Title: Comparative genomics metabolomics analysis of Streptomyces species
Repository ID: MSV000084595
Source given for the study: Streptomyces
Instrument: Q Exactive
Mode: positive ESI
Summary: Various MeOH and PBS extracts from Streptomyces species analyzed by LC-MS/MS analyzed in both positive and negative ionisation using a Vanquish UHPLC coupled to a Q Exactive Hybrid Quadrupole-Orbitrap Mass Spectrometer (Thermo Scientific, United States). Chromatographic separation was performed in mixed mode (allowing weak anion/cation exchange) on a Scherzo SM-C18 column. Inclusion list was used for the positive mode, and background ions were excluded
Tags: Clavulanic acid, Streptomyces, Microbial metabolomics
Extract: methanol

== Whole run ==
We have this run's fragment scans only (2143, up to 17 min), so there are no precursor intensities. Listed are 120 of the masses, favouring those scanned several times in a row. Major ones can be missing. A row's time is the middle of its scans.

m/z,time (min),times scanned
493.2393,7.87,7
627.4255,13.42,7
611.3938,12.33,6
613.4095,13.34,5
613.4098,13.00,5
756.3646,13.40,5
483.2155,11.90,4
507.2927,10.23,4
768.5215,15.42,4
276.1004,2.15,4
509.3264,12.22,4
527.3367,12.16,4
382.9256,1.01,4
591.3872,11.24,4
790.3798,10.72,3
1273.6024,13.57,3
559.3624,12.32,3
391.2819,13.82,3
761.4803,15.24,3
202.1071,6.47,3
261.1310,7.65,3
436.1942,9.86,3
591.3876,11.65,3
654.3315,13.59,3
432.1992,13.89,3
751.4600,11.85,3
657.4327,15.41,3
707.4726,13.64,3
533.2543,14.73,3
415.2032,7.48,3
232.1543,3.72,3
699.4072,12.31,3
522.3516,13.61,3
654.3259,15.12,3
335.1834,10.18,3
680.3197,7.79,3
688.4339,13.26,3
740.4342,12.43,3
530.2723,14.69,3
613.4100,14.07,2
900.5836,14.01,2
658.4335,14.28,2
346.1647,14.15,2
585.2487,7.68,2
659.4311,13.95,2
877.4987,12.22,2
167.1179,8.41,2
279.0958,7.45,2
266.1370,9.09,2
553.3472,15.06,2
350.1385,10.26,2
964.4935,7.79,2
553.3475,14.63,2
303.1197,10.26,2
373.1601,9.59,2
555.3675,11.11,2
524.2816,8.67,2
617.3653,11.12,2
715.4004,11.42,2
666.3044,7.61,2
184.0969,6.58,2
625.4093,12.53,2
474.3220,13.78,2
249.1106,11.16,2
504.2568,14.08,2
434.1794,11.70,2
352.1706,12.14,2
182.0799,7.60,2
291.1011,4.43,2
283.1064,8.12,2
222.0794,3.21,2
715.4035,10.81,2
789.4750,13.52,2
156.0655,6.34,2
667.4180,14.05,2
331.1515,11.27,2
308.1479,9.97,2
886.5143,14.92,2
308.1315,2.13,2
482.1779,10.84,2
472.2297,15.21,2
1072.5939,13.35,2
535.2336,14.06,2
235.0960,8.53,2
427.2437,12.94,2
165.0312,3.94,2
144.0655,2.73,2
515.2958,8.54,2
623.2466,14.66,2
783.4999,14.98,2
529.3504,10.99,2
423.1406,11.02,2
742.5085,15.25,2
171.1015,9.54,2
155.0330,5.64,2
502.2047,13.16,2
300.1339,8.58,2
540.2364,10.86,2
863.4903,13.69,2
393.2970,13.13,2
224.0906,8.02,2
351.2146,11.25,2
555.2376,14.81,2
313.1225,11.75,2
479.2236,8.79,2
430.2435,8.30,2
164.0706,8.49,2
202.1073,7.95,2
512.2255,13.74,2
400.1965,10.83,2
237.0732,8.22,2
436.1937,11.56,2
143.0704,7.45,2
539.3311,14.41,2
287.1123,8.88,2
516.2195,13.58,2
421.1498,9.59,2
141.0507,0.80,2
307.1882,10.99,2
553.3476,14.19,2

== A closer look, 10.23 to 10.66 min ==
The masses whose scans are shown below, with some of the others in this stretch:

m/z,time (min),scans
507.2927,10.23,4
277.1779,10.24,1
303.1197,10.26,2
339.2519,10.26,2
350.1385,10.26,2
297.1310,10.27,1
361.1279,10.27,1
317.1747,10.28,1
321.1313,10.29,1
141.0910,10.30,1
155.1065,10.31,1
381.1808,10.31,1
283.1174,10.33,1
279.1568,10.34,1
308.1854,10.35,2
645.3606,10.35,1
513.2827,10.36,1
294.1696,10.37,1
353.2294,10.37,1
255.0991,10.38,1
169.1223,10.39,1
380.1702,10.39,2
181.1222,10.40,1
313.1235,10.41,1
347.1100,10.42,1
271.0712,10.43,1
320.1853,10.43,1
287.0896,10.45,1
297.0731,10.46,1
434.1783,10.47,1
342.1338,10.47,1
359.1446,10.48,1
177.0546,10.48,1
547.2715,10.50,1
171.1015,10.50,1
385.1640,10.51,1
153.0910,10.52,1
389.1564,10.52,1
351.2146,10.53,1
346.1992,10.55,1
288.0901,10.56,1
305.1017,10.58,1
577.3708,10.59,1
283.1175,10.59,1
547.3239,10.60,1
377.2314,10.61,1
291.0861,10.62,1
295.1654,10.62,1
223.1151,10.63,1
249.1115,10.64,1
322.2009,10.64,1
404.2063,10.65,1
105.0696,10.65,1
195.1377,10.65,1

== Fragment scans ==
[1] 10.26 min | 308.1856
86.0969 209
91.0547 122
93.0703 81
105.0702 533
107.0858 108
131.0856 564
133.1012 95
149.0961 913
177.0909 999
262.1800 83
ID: C17H25NO4, seen as [M+H]+. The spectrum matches C-7-methyl substituted CFA-Ile, C1C(C)C=C(C(=O)NC(C(=O)O)C(C)CC)C2CCC(=O)C12 (MSI level 2). A positional isomer or stereoisomer could give the same spectrum.
Assigned peaks:
  86.0969 C5H12N+
  91.0547 C7H7+
  93.0703 C7H9+
  105.0702 C8H9+
  107.0858 C8H11+
  131.0856 C10H11+ (loss of C7H15NO4)
  133.1012 C10H13+ (loss of C7H13NO4)
  149.0961 C10H13O+ (loss of C7H13NO3)
  177.0909 C11H13O2+ (loss of C6H13NO2)
  262.1800 C16H24NO2+ (loss of CH2O2)

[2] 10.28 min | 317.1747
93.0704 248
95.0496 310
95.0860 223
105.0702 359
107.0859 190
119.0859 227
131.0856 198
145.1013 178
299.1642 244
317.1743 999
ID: Losses from the precursor: H2O to 299.1642. Fragments with one fitting formula: 145.1013 C11H13+, 131.0856 C10H11+, 119.0859 C9H11+, 107.0859 C8H11+, 105.0702 C8H9+, 95.0860 C7H11+, 95.0496 C6H7O+, 93.0704 C7H9+. No confident formula. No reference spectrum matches.

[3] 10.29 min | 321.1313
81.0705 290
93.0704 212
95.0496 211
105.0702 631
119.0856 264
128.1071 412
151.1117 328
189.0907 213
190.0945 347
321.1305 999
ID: Fragments with one fitting formula: 128.1071 C7H14NO+, 119.0856 C9H11+, 105.0702 C8H9+, 95.0496 C6H7O+, 93.0704 C7H9+, 81.0705 C6H9+. No confident formula. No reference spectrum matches.

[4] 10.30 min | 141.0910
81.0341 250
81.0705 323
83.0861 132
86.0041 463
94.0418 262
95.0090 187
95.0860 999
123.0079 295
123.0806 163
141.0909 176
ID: Ion C8H13O2+, likely [M+H]+ of C8H12O2; structure open.
Assigned peaks:
  81.0341 C5H5O+ (loss of C3H8O)
  81.0705 C6H9+ (loss of C2H4O2)
  83.0861 C6H11+ (loss of C2H2O2)
  94.0418 C6H6O+•
  95.0860 C7H11+ (loss of CH2O2)
  123.0806 C8H11O+ (loss of H2O)
  141.0909 precursor

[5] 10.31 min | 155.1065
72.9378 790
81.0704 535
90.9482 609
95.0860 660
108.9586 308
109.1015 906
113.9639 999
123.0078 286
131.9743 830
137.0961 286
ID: Ion C9H15O2+, likely [M+H]+ of C9H14O2; structure open.

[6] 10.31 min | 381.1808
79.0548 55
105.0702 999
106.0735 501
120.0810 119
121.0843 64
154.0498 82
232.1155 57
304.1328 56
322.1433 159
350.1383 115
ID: Ion C22H25N2O4+, likely [M+H]+ of C22H24N2O4; structure open.
Assigned peaks:
  79.0548 C6H7+
  105.0702 C8H9+
  120.0810 C8H10N+
  154.0498 C7H8NO3+
  304.1328 C20H18NO2+ (loss of C2H7NO2)
  322.1433 C20H20NO3+ (loss of C2H5NO)
  350.1383 C21H20NO4+ (loss of CH5N)

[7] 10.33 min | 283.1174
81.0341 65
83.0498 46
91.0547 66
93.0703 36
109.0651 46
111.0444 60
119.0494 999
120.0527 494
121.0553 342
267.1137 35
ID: Ion C14H19O6+, likely [M+H]+ of C14H18O6; structure open. Likely class: Benzene and substituted derivatives.
Assigned peaks:
  81.0341 C5H5O+
  83.0498 C5H7O+
  91.0547 C7H7+ (loss of C7H12O6)
  109.0651 C7H9O+ (loss of C7H10O5)
  111.0444 C6H7O2+ (loss of C8H12O4)
  119.0494 C8H7O+ (loss of C6H12O5)

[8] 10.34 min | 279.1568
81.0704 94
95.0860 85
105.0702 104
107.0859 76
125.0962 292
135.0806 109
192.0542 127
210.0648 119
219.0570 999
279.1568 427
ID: Tentative composition C14H24NaO4+. A better scan would help confirm this.

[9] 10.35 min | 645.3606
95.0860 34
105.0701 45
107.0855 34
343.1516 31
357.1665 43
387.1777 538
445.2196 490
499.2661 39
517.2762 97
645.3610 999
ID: Fragments with one fitting formula: 107.0855 C8H11+, 105.0701 C8H9+, 95.0860 C7H11+. Candidate ion formulas, none certain: C31H53N2O12+, score 0.15. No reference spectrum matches.

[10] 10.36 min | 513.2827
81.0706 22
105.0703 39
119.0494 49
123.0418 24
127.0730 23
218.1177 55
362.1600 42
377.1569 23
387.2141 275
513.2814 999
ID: Tentative composition C28H42NaO7+. A better scan would help confirm this.
Assigned peaks:
  81.0706 C6H9+
  105.0703 C8H9+
  119.0494 C8H7O+
  123.0418 C5H8NaO2+
  127.0730 C5H12NaO2+
  377.1569 C18H26NaO7+ (loss of C10H16)
  387.2141 C21H32NaO5+ (loss of C7H10O2)
  513.2814 precursor

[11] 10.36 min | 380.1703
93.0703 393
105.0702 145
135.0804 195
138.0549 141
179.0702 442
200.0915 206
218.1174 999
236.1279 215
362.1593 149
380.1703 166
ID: Ion C19H26NO7+, likely [M+H]+ of C19H25NO7; structure open.
Assigned peaks:
  93.0703 C7H9+
  105.0702 C8H9+
  135.0804 C9H11O+
  138.0549 C7H8NO2+
  179.0702 C10H11O3+
  200.0915 C9H14NO4+ (loss of C10H12O3)
  218.1174 C13H16NO2+ (loss of C6H10O5)
  236.1279 C13H18NO3+ (loss of C6H8O4)
  362.1593 C19H24NO6+ (loss of H2O)
  380.1703 precursor

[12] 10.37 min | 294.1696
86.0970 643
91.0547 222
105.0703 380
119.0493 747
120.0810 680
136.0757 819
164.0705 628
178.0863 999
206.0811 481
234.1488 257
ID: Composition C16H24NO4+; not identified further.
Assigned peaks:
  86.0970 C5H12N+
  91.0547 C7H7+
  105.0703 C8H9+ (loss of C8H15NO4)
  119.0493 C8H7O+ (loss of C8H17NO3)
  120.0810 C8H10N+ (loss of C8H14O4)
  136.0757 C8H10NO+ (loss of C8H14O3)
  164.0705 C9H10NO2+ (loss of C7H14O2)
  178.0863 C10H12NO2+ (loss of C6H12O2)
  206.0811 C11H12NO3+ (loss of C5H12O)
  234.1488 C14H20NO2+ (loss of C2H4O2)

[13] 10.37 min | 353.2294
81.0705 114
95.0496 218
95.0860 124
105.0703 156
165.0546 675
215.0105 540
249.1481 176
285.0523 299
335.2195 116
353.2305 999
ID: Losses from the precursor: H2O to 335.2195. Fragments with one fitting formula: 105.0703 C8H9+, 95.0860 C7H11+, 95.0496 C6H7O+, 81.0705 C6H9+. No confident formula. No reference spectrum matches.

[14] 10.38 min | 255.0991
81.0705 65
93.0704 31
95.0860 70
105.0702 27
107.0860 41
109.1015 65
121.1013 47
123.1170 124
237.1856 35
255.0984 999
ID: Fragments with one fitting formula: 121.1013 C9H13+, 109.1015 C8H13+, 107.0860 C8H11+, 105.0702 C8H9+, 95.0860 C7H11+, 93.0704 C7H9+, 81.0705 C6H9+. No confident formula. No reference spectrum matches.

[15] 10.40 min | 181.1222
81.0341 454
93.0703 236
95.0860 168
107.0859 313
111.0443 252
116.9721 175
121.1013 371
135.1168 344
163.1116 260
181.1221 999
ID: Losses from the precursor: H2O to 163.1116, CH2O2 to 135.1168, C2H4O2 to 121.1013. Fragments with one fitting formula: 135.1168 C10H15+, 121.1013 C9H13+, 111.0443 C6H7O2+, 107.0859 C8H11+, 95.0860 C7H11+, 93.0703 C7H9+, 81.0341 C5H5O+. No confident formula. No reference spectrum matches.

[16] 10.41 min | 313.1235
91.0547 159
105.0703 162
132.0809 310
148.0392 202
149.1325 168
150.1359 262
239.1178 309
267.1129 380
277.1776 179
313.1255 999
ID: Fragments with one fitting formula: 149.1325 C11H17+, 132.0809 C9H10N+, 105.0703 C8H9+, 91.0547 C7H7+. No confident formula. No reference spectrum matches.

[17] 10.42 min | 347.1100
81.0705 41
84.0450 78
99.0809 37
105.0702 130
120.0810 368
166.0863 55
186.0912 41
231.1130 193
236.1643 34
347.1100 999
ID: Fragments with one fitting formula: 120.0810 C8H10N+, 105.0702 C8H9+, 99.0809 C6H11O+, 84.0450 C4H6NO+, 81.0705 C6H9+. No confident formula. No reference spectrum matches.

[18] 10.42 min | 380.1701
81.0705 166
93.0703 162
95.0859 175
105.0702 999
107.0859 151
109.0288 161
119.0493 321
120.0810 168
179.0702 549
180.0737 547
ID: Tentative composition C19H26NO7+.
Assigned peaks:
  81.0705 C6H9+
  93.0703 C7H9+
  95.0859 C7H11+
  105.0702 C8H9+
  107.0859 C8H11+
  109.0288 C6H5O2+
  119.0493 C8H7O+
  120.0810 C8H10N+
  179.0702 C10H11O3+

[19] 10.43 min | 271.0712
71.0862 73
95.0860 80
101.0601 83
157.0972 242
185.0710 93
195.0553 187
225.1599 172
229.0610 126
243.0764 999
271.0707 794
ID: Losses from the precursor: CO to 243.0764, C2H2O to 229.0610. Candidate ion formulas, none certain: C14H11N2O4+, score 0.70. The first would be C14H10N2O4 as [M+H]+. Assuming C14H11N2O4+: fragment formulas: 243.0764 C13H11N2O3+, 229.0610 C12H9N2O3+, 195.0553 C12H7N2O+, 185.0710 C11H9N2O+. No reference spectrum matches.

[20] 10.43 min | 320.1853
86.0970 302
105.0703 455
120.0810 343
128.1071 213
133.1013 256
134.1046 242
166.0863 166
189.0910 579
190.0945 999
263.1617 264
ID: Ion C18H26NO4+, likely [M+H]+ of C18H25NO4; structure open.
Assigned peaks:
  86.0970 C5H12N+
  105.0703 C8H9+
  120.0810 C8H10N+
  128.1071 C7H14NO+ (loss of C11H12O3)
  133.1013 C10H13+ (loss of C8H13NO4)
  166.0863 C9H12NO2+ (loss of C9H14O2)
  189.0910 C12H13O2+ (loss of C6H13NO2)

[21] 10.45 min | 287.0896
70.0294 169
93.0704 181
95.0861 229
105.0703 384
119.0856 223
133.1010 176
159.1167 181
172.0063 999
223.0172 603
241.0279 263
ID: Fragments with one fitting formula: 159.1167 C12H15+, 133.1010 C10H13+, 119.0856 C9H11+, 105.0703 C8H9+, 95.0861 C7H11+, 93.0704 C7H9+, 70.0294 C3H4NO+. No confident formula. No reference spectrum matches.

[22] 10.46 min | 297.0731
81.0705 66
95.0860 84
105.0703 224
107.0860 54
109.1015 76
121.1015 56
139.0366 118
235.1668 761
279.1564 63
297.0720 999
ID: Fragments with one fitting formula: 109.1015 C8H13+, 107.0860 C8H11+, 105.0703 C8H9+, 95.0860 C7H11+, 81.0705 C6H9+. No confident formula. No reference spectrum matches.

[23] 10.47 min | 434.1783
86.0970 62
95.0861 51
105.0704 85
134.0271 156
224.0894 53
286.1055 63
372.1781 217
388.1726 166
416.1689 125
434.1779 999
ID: Ion C20H29NNaO8+, likely [M+Na]+ of C20H29NO8; structure open.
Assigned peaks:
  86.0970 C5H12N+
  95.0861 C7H11+
  105.0704 C8H9+
  224.0894 C9H15NNaO4+
  286.1055 C14H17NNaO4+ (loss of C6H12O4)
  372.1781 C19H27NNaO5+ (loss of CH2O3)
  388.1726 C19H27NNaO6+ (loss of CH2O2)
  416.1689 C20H27NNaO7+ (loss of H2O)
  434.1779 precursor

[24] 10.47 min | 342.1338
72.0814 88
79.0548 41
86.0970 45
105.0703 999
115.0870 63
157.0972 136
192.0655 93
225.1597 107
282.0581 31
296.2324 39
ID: Tentative composition C19H20NO5+.
Assigned peaks:
  72.0814 C4H10N+
  79.0548 C6H7+
  86.0970 C5H12N+
  105.0703 C8H9+
  192.0655 C10H10NO3+ (loss of C9H10O2)

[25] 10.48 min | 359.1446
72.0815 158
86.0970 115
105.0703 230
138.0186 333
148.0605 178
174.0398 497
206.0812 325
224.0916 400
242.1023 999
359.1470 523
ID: Tentative composition C15H23N2O8+.
Assigned peaks:
  72.0815 C4H10N+
  86.0970 C5H12N+
  105.0703 C8H9+
  138.0186 C6H4NO3+
  148.0605 C5H10NO4+
  174.0398 C6H8NO5+ (loss of C9H15NO3)
  206.0812 C11H12NO3+ (loss of C4H11NO5)
  224.0916 C11H14NO4+ (loss of C4H9NO4)
  242.1023 C11H16NO5+ (loss of C4H7NO3)
  359.1470 precursor

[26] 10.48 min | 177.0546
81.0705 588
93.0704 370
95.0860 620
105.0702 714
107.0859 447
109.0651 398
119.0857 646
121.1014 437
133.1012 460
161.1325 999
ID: Composition C10H9O3+; not identified further. Much of the strong signal is not assigned to this ion.

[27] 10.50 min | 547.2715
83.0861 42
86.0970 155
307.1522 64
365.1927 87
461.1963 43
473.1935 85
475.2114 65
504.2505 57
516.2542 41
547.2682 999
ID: Fragments with one fitting formula: 86.0970 C5H12N+, 83.0861 C6H11+. No confident formula. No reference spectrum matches.

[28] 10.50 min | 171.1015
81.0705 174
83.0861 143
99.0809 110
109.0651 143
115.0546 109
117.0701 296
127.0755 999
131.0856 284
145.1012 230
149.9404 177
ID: Ion C9H15O3+, likely [M+H]+ of C9H14O3; structure open.
Assigned peaks:
  81.0705 C6H9+ (loss of C3H6O3)
  83.0861 C6H11+ (loss of C3H4O3)
  99.0809 C6H11O+ (loss of C3H4O2)
  109.0651 C7H9O+ (loss of C2H6O2)
  117.0701 C9H9+ (loss of 3 H2O)
  127.0755 C7H11O2+ (loss of C2H4O)
Chance of each structure for C9H14O3 [M+H]+:
  8-methyl-1,4-dioxaspiro[4.4]nonane-8-carbaldehyde, CC1(C=O)CCC2(C1)OCCO2: 0.05
  3-methylfilicinic acid, CC1=C(O)C(C)(C)C(O)CC1=O: 0.04
  OCC1C2CCC3(OCCO3)C12: 0.03
  none of these: 0.88

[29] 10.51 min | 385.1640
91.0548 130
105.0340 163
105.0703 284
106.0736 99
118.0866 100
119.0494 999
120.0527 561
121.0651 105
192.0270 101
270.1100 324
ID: Ion C22H25O6+, likely [M+H]+ of C22H24O6; structure open. A better scan would help confirm this.
Assigned peaks:
  91.0548 C7H7+
  105.0340 C7H5O+
  105.0703 C8H9+
  119.0494 C8H7O+
  121.0651 C8H9O+
  270.1100 C13H18O6+•

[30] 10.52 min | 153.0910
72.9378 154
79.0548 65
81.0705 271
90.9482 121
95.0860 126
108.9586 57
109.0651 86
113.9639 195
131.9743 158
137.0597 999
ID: Ion C9H13O2+, likely [M+H]+ of C9H12O2; structure open.
Assigned peaks:
  79.0548 C6H7+ (loss of C3H6O2)
  81.0705 C6H9+ (loss of C3H4O2)
  95.0860 C7H11+ (loss of C2H2O2)
  109.0651 C7H9O+ (loss of C2H4O)
  137.0597 C8H9O2+ (loss of CH4)
Chance of each structure for C9H12O2 [M+H]+:
  Cc1ccc(C(C)CC=O)o1: 0.06
  4-methyl-3-prop-2-enylcyclopentane-1,2-dione, C=CCC1C(=O)C(=O)CC1C: 0.04
  none of these: 0.90

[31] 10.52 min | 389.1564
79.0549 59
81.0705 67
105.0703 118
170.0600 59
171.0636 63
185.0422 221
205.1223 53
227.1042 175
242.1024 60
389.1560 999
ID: Losses from the precursor: C6H10O5 to 227.1042. Fragments with one fitting formula: 105.0703 C8H9+, 81.0705 C6H9+, 79.0549 C6H7+. No confident formula. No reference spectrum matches.

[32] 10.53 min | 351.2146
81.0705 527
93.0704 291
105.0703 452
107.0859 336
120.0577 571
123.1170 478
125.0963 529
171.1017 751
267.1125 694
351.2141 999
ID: Fragments with one fitting formula: 125.0963 C8H13O+, 123.1170 C9H15+, 107.0859 C8H11+, 105.0703 C8H9+, 93.0704 C7H9+, 81.0705 C6H9+. No confident formula. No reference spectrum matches.

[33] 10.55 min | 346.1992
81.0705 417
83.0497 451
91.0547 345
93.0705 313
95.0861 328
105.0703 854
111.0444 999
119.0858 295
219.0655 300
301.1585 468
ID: Fragments with one fitting formula: 119.0858 C9H11+, 111.0444 C6H7O2+, 105.0703 C8H9+, 95.0861 C7H11+, 93.0705 C7H9+, 91.0547 C7H7+, 83.0497 C5H7O+, 81.0705 C6H9+. No confident formula. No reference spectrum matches.

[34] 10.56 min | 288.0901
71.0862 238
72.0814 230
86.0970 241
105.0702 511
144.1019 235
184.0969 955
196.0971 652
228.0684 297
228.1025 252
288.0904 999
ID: Tentative composition C12H18NO5S+.
Assigned peaks:
  71.0862 C5H11+
  72.0814 C4H10N+
  86.0970 C5H12N+
  105.0702 C8H9+ (loss of C4H9NO5S)
  144.1019 C7H14NO2+ (loss of C5H4O3S)
  184.0969 C9H14NO3+ (loss of C3H4O2S)
  196.0971 C10H14NO3+ (loss of C2H4O2S)
  288.0904 precursor

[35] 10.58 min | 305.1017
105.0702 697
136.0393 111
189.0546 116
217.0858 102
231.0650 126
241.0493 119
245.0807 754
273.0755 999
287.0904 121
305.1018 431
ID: Composition C16H17O6+; not identified further.
Assigned peaks:
  105.0702 C8H9+
  189.0546 C11H9O3+ (loss of C5H8O3)
  217.0858 C13H13O3+ (loss of C3H4O3)
  231.0650 C13H11O4+ (loss of C3H6O2)
  241.0493 C14H9O4+
  245.0807 C14H13O4+ (loss of C2H4O2)
  273.0755 C15H13O5+ (loss of CH4O)
  305.1018 precursor

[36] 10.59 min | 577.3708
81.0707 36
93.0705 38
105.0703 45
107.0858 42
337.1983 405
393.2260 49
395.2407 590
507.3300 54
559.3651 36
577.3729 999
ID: Fragments with one fitting formula: 107.0858 C8H11+, 105.0703 C8H9+, 93.0705 C7H9+, 81.0707 C6H9+. Candidate ion formulas, none certain: C31H54NaO8+, score 0.22. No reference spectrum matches.

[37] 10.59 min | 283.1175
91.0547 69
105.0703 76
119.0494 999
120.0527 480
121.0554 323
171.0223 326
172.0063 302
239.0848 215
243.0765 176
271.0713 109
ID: Composition C14H19O6+; not identified further. A better scan would help confirm this. Much of the strong signal is not assigned to this ion.

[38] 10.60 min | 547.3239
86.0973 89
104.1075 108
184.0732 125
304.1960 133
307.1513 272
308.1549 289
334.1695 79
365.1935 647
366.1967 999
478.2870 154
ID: Tentative composition C29H48NaO8+. This ion alone may not settle the call. Much of the strong signal is not assigned to this ion.

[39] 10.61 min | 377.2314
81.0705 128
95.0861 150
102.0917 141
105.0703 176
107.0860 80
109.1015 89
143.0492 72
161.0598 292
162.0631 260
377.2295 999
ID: Fragments with one fitting formula: 109.1015 C8H13+, 107.0860 C8H11+, 105.0703 C8H9+, 102.0917 C5H12NO+, 95.0861 C7H11+, 81.0705 C6H9+. No confident formula. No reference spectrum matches.

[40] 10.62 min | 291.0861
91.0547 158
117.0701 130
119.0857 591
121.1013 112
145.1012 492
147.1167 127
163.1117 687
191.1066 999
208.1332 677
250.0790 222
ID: Fragments with one fitting formula: 145.1012 C11H13+, 121.1013 C9H13+, 119.0857 C9H11+, 117.0701 C9H9+, 91.0547 C7H7+. No confident formula. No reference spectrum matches.

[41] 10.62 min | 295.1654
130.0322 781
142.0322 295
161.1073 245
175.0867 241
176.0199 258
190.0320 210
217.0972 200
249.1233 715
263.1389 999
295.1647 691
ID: Tentative composition C15H23N2O4+.
Assigned peaks:
  161.1073 C10H13N2+ (loss of C5H10O4)
  175.0867 C10H11N2O+ (loss of C5H12O3)
  217.0972 C12H13N2O2+
  249.1233 C13H17N2O3+ (loss of C2H6O)
  263.1389 C14H19N2O3+ (loss of CH4O)
  295.1647 precursor

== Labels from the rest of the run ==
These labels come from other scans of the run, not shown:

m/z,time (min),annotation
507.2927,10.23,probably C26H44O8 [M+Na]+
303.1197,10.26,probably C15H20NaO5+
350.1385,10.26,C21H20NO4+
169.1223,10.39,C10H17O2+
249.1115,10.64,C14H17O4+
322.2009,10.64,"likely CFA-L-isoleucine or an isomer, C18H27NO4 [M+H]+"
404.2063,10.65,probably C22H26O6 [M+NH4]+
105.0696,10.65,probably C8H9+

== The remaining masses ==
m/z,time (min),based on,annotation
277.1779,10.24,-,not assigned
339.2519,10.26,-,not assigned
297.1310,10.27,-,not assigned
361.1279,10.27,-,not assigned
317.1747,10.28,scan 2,not assigned
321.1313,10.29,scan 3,not assigned
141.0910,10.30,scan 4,probably C8H12O2 [M+H]+
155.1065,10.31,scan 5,probably C9H14O2 [M+H]+
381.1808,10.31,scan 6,probably C22H24N2O4 [M+H]+
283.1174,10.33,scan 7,probably C14H18O6 [M+H]+
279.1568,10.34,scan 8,tentatively C14H24NaO4+
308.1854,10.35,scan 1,"putatively C-7-methyl substituted CFA-Ile or an isomer, C17H25NO4 [M+H]+"
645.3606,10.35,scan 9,not assigned
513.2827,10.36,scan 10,tentatively C28H42NaO7+
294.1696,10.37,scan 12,C16H24NO4+
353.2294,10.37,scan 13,not assigned
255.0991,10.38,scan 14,not assigned
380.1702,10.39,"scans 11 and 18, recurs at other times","probably C19H25NO7 [M+H]+ (perhaps background, or a peak's tail)"
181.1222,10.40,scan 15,not assigned
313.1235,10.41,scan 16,not assigned
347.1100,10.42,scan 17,not assigned
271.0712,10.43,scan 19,not assigned
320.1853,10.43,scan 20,probably C18H25NO4 [M+H]+
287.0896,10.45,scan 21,not assigned
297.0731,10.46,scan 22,not assigned
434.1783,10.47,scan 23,probably C20H29NO8 [M+Na]+
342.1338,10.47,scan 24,tentatively C19H20NO5+
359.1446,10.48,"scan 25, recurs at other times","tentatively C15H23N2O8+ (perhaps background, or a peak's tail)"
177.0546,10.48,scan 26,probably C10H9O3+ (the spectrum may be mixed)
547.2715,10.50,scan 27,not assigned
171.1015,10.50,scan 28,probably C9H14O3 [M+H]+
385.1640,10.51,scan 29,probably C22H24O6 [M+H]+
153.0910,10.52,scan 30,probably C9H12O2 [M+H]+
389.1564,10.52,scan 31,not assigned
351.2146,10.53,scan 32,not assigned
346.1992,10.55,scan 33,not assigned
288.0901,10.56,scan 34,tentatively C12H18NO5S+
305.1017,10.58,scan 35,C16H17O6+
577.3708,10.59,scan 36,not assigned
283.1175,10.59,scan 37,probably C14H19O6+ (the spectrum may be mixed)
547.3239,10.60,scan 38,tentatively C29H48NaO8+ (the spectrum may be mixed)
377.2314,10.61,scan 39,not assigned
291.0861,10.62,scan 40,not assigned
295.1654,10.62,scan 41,tentatively C15H23N2O4+
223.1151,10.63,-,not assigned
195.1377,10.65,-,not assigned